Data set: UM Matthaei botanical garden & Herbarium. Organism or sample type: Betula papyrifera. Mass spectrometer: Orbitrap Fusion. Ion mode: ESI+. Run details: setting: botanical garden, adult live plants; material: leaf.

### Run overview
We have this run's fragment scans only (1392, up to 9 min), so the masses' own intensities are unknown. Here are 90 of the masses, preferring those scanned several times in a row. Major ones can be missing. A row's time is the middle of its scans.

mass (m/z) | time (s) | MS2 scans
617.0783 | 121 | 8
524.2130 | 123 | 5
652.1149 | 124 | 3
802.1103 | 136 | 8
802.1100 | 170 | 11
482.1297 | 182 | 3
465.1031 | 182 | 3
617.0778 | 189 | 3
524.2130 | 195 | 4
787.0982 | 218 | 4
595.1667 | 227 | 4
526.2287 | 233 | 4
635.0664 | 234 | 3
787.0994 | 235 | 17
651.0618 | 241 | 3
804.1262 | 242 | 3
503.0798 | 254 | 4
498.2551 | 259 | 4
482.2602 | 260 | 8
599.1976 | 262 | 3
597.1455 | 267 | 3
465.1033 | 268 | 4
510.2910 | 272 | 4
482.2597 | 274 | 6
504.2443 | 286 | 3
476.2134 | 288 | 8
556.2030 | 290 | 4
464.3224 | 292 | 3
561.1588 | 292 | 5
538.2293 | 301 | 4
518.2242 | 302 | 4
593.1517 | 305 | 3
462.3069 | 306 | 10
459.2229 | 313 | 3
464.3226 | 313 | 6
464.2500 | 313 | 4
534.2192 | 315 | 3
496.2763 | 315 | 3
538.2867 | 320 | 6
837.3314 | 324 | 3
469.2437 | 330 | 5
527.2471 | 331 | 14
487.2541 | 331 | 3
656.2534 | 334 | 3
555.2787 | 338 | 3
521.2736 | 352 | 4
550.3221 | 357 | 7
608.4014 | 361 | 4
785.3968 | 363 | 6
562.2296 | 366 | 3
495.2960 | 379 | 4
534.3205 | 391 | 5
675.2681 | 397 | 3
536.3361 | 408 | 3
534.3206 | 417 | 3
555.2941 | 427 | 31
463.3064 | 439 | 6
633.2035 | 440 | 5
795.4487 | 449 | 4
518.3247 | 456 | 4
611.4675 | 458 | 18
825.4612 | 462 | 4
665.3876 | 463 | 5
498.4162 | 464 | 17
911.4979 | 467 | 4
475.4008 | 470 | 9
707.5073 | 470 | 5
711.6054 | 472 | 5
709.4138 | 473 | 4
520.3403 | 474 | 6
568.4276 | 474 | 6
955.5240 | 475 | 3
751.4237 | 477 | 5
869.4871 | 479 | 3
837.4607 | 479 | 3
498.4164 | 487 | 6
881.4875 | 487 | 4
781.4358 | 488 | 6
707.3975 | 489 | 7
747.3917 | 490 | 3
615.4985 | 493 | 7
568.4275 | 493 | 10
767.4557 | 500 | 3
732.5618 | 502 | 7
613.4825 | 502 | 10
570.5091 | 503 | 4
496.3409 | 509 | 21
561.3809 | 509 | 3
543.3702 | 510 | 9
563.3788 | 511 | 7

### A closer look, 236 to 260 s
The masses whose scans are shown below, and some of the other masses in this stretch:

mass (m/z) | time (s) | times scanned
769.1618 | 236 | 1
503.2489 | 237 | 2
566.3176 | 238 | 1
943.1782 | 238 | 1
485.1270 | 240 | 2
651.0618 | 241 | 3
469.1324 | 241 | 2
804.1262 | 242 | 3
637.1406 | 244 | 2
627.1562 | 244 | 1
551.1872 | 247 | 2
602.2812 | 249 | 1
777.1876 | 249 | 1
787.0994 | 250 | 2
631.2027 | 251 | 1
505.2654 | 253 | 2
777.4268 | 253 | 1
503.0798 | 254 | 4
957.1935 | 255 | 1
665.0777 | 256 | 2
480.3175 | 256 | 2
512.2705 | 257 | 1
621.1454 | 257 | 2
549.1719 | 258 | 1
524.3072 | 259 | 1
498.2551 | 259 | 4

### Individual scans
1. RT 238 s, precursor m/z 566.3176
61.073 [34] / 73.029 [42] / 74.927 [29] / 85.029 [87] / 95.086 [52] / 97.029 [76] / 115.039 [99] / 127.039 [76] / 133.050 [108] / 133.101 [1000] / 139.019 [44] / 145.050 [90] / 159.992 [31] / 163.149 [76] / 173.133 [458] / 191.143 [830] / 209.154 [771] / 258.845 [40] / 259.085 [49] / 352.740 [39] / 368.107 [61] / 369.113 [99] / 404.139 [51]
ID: Ion C26H48NO12+, likely [M+NH4]+ of C26H44O12; structure open.

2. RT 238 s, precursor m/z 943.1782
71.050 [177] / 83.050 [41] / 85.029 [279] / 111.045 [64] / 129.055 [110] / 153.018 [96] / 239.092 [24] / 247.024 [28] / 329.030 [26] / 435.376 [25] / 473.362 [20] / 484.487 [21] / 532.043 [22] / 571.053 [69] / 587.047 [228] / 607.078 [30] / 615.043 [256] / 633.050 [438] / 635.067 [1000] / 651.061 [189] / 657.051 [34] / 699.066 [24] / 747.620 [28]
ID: Low-mass fragments fit 153.018 C7H5O4+, 129.055 C6H9O3+, 111.045 C6H7O2+, 85.029 C4H5O2+.

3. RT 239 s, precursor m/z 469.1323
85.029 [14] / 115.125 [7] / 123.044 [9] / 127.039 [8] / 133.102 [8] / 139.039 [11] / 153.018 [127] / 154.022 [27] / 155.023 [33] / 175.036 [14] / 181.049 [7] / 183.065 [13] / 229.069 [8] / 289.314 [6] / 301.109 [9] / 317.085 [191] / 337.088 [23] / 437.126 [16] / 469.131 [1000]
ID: Ion formula probably C19H26NaO12+. A better scan would help confirm this.
Ranked candidates for C19H26O12 [M+Na]+: COC(=O)c1ccc(OC2OC(CO)C(O)C(O)C2OC2OCC(O)(CO)C2O)cc1: 0.10; Gaultherin, COC(=O)c1ccccc1OC1OC(COC2OCC(O)C(O)C2O)C(O)C(O)C1O: 0.04; Bungeiside D, CC(=O)c1ccc(OC2OC(COC3OCC(O)C(O)C3O)C(O)C(O)C2O)cc1O: 0.03; Cinnacasolide A, COC(=O)c1cccc(OC2OC(COC3OCC(O)(CO)C3O)C(O)C(O)C2O)c1: 0.03; not listed: 0.80

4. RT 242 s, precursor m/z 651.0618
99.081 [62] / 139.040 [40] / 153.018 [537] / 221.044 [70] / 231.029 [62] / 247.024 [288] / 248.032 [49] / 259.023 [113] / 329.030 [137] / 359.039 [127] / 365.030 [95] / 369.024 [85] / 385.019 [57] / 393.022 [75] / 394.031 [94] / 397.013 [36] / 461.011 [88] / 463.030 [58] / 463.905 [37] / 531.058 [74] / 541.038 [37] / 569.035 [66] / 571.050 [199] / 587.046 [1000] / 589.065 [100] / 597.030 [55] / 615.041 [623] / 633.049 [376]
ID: Fragment formulas: 329.030 C16H9O8+, 247.024 C12H7O6+, 153.018 C7H5O4+. Ion C30H19O17+, likely [M+H]+ of C30H18O17; structure open.

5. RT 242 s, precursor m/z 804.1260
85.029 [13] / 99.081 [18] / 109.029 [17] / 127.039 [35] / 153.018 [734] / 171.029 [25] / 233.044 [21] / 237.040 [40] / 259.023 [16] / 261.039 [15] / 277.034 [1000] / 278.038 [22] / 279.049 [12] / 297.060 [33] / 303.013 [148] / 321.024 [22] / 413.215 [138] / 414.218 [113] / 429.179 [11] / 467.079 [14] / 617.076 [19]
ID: Assigned ions: 277.034 C13H9O7+, 237.040 C11H9O6+, 153.018 C7H5O4+. [M+NH4]+ of C34H26O22; a weak lead is O=C(OC1OC2COC(=O)c3cc(O)c(O)c(O)c3-c3c(cc(O)c(O)c3O)C(=O)OC(C2O)C1OC(=O)c1cc(O)c(O)c(O)c1)c1cc(O)c(O)c(O)c1 or something close to it.

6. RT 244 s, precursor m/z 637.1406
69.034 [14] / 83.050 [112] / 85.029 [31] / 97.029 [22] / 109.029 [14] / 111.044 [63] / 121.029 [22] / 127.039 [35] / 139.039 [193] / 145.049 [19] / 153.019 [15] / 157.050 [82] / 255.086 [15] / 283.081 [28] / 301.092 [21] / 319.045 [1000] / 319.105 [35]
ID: Peaks explained: 319.045 C15H11O8+, 139.039 C7H7O3+. Ion formula C28H29O17+; adduct and structure open. Likely class: Flavonoids.

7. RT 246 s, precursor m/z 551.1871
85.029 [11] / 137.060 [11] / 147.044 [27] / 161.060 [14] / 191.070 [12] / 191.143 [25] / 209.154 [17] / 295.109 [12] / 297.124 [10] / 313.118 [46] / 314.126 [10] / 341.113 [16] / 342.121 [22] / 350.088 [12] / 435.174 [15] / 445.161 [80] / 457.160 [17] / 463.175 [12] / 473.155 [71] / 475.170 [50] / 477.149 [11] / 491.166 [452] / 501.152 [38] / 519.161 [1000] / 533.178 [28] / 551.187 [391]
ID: Ion formula probably C23H32N2NaO12+. Another ion of the same compound would help confirm this.

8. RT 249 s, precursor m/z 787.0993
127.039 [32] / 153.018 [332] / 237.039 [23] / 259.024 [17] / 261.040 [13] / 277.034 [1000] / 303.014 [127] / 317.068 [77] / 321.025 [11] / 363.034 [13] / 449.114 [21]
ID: Peaks explained: 277.034 C13H9O7+, 153.018 C7H5O4+. Ion C34H27O22+, likely [M+H]+ of C34H26O22; structure open. Likely class: Tannins.
Ranked candidates for C34H26O22 [M+H]+: Tellimagrandin I, O=C(OC1C(O)OC2COC(=O)c3cc(O)c(O)c(O)c3-c3c(cc(O)c(O)c3O)C(=O)OC2C1OC(=O)c1cc(O)c(O)c(O)c1)c1cc(O)c(O)c(O)c1: 0.11; O=C(OCC1OC(OC(=O)c2cc(O)c(O)c(O)c2)C(O)C2OC(=O)c3cc(O)c(O)c(O)c3-c3c(cc(O)c(O)c3O)C(=O)OC12)c1cc(O)c(O)c(O)c1: 0.04; not listed: 0.85

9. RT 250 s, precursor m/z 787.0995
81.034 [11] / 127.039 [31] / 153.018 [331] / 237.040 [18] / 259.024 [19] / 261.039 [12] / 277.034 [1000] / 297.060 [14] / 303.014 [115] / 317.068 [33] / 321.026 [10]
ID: Fragments: 277.034 C13H9O7+, 153.018 C7H5O4+. Ion C34H27O22+, likely [M+H]+ of C34H26O22; structure open.
Ranked candidates for C34H26O22 [M+H]+: Tellimagrandin I, O=C(OC1C(O)OC2COC(=O)c3cc(O)c(O)c(O)c3-c3c(cc(O)c(O)c3O)C(=O)OC2C1OC(=O)c1cc(O)c(O)c(O)c1)c1cc(O)c(O)c(O)c1: 0.11; O=C(OCC1OC(OC(=O)c2cc(O)c(O)c(O)c2)C(O)C2OC(=O)c3cc(O)c(O)c(O)c3-c3c(cc(O)c(O)c3O)C(=O)OC12)c1cc(O)c(O)c(O)c1: 0.04; not listed: 0.85

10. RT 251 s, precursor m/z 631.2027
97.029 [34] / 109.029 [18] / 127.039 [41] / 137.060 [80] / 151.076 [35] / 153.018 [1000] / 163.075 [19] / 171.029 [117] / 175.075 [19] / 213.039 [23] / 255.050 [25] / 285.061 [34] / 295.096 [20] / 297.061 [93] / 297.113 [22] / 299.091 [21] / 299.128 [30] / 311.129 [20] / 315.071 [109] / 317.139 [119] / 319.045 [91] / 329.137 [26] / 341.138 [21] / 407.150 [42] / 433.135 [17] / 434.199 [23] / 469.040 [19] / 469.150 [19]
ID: Assigned ions: 317.139 C18H21O5+, 171.029 C7H7O5+, 153.018 C7H5O4+. Ion C31H35O14+, likely [M+H]+ of C31H34O14; structure open.

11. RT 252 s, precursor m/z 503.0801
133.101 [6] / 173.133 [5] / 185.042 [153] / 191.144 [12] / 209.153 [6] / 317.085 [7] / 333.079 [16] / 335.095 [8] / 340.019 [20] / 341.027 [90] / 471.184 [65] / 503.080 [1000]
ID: Assigned ions: 341.027 C15H10NaO8+, 185.042 C6H10NaO5+. [M+Na]+ of C21H20O13; a weak lead is Myricetin-3-O-galactoside, O=c1c(OC2OC(CO)C(O)C(O)C2O)c(-c2cc(O)c(O)c(O)c2)oc2cc(O)cc(O)c12 or something close to it. Likely class: Flavonoids.
Ranked candidates for C21H20O13 [M+Na]+: Myricetin-3-O-galactoside, O=c1c(OC2OC(CO)C(O)C(O)C2O)c(-c2cc(O)c(O)c(O)c2)oc2cc(O)cc(O)c12: 0.12; not listed: 0.88

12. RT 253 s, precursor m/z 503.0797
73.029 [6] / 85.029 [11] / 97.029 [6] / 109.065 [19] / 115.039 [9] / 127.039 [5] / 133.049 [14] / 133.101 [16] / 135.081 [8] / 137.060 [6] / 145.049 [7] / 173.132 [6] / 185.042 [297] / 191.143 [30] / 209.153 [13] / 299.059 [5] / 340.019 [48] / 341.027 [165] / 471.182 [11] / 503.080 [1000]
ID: [M+Na]+ of C21H20O13; a weak lead is Myricetin-3-O-galactoside, O=c1c(OC2OC(CO)C(O)C(O)C2O)c(-c2cc(O)c(O)c(O)c2)oc2cc(O)cc(O)c12 or something close to it. Likely class: Flavonoids.
Ranked candidates for C21H20O13 [M+Na]+: Myricetin-3-O-galactoside, O=c1c(OC2OC(CO)C(O)C(O)C2O)c(-c2cc(O)c(O)c(O)c2)oc2cc(O)cc(O)c12: 0.11; not listed: 0.89

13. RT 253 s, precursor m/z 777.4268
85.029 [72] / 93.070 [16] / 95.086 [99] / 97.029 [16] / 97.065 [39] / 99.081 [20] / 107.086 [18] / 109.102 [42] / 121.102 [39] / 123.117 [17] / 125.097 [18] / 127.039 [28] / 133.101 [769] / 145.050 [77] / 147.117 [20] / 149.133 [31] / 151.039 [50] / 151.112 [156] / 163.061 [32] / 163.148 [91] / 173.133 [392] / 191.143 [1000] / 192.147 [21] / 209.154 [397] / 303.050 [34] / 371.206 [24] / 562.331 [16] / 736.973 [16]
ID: Low-mass fragments fit 173.133 C13H17+, 163.148 C12H19+, 151.112 C10H15O+, 133.101 C10H13+, 95.086 C7H11+.

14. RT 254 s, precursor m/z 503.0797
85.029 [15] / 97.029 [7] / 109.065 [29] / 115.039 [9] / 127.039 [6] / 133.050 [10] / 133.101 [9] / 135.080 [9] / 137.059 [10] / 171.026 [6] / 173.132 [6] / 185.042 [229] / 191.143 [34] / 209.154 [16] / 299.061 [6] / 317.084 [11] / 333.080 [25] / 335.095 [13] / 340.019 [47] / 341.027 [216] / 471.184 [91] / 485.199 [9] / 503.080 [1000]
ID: Fragments: 185.042 C6H10NaO5+, 133.050 C5H9O4+, 109.065 C7H9O+, 85.029 C4H5O2+. [M+Na]+ of C21H20O13; a weak lead is Myricetin-3-O-galactoside, O=c1c(OC2OC(CO)C(O)C(O)C2O)c(-c2cc(O)c(O)c(O)c2)oc2cc(O)cc(O)c12 or something close to it.

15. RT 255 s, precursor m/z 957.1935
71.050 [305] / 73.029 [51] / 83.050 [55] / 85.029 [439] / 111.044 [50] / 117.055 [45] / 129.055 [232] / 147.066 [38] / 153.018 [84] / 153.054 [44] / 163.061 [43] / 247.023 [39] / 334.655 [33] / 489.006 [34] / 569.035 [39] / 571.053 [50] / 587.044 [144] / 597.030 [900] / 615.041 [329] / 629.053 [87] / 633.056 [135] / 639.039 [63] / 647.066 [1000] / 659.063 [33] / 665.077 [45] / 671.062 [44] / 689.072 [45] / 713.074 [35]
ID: Low-mass fragments fit 129.055 C6H9O3+, 111.044 C6H7O2+, 85.029 C4H5O2+, 83.050 C5H7O+, 71.050 C4H7O+.

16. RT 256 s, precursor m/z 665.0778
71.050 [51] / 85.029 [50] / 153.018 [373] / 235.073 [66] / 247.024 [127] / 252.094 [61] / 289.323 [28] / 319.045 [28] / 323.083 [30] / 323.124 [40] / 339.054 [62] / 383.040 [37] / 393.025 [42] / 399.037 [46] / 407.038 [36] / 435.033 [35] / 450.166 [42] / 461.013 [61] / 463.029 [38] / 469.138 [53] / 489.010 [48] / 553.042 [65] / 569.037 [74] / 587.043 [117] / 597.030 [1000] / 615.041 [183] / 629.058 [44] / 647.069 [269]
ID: Neutral losses: H2O to 647.069. Low-mass fragments fit 85.029 C4H5O2+.

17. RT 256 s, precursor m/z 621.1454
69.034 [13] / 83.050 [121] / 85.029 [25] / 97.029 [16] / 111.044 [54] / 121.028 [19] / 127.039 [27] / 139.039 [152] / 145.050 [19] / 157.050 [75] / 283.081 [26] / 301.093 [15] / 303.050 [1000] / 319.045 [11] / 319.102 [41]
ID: Ion formula C28H29O16+; adduct and structure open. Likely class: Flavonoids.

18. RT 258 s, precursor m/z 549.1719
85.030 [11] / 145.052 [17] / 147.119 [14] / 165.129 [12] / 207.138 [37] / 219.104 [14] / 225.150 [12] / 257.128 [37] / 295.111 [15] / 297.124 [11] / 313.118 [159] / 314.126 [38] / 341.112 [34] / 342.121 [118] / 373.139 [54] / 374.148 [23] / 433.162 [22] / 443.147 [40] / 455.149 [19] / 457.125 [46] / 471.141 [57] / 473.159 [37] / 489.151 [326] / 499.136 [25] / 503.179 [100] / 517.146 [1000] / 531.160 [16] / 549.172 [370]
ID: Neutral losses: CH4O to 517.146, C2H4O2 to 489.151.

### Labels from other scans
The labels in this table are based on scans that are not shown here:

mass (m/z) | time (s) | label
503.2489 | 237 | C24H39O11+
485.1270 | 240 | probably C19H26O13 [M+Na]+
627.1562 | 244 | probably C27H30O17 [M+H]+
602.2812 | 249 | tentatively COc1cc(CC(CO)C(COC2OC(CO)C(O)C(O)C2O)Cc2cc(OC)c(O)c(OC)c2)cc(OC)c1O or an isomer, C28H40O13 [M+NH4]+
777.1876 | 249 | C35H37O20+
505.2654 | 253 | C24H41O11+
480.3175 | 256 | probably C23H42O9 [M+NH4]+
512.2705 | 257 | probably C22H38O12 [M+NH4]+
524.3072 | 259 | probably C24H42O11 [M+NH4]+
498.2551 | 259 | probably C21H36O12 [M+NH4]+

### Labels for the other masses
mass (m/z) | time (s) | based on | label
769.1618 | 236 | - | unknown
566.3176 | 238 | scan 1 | probably C26H44O12 [M+NH4]+
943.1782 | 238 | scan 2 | unknown
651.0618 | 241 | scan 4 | probably C30H18O17 [M+H]+
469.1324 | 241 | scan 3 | tentatively C19H26NaO12+
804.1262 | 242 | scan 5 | tentatively O=C(OC1OC2COC(=O)c3cc(O)c(O)c(O)c3-c3c(cc(O)c(O)c3O)C(=O)OC(C2O)C1OC(=O)c1cc(O)c(O)c(O)c1)c1cc(O)c(O)c(O)c1 or an isomer, C34H26O22 [M+NH4]+
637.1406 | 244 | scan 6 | C28H29O17+
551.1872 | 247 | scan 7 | tentatively C23H32N2NaO12+
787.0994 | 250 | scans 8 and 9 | probably C34H26O22 [M+H]+
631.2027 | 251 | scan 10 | probably C31H34O14 [M+H]+
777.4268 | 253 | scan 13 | unknown
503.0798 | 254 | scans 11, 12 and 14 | tentatively Myricetin-3-O-galactoside or an isomer, C21H20O13 [M+Na]+
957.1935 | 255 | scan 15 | unknown
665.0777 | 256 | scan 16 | unknown
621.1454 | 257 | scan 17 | C28H29O16+
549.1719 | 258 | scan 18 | unknown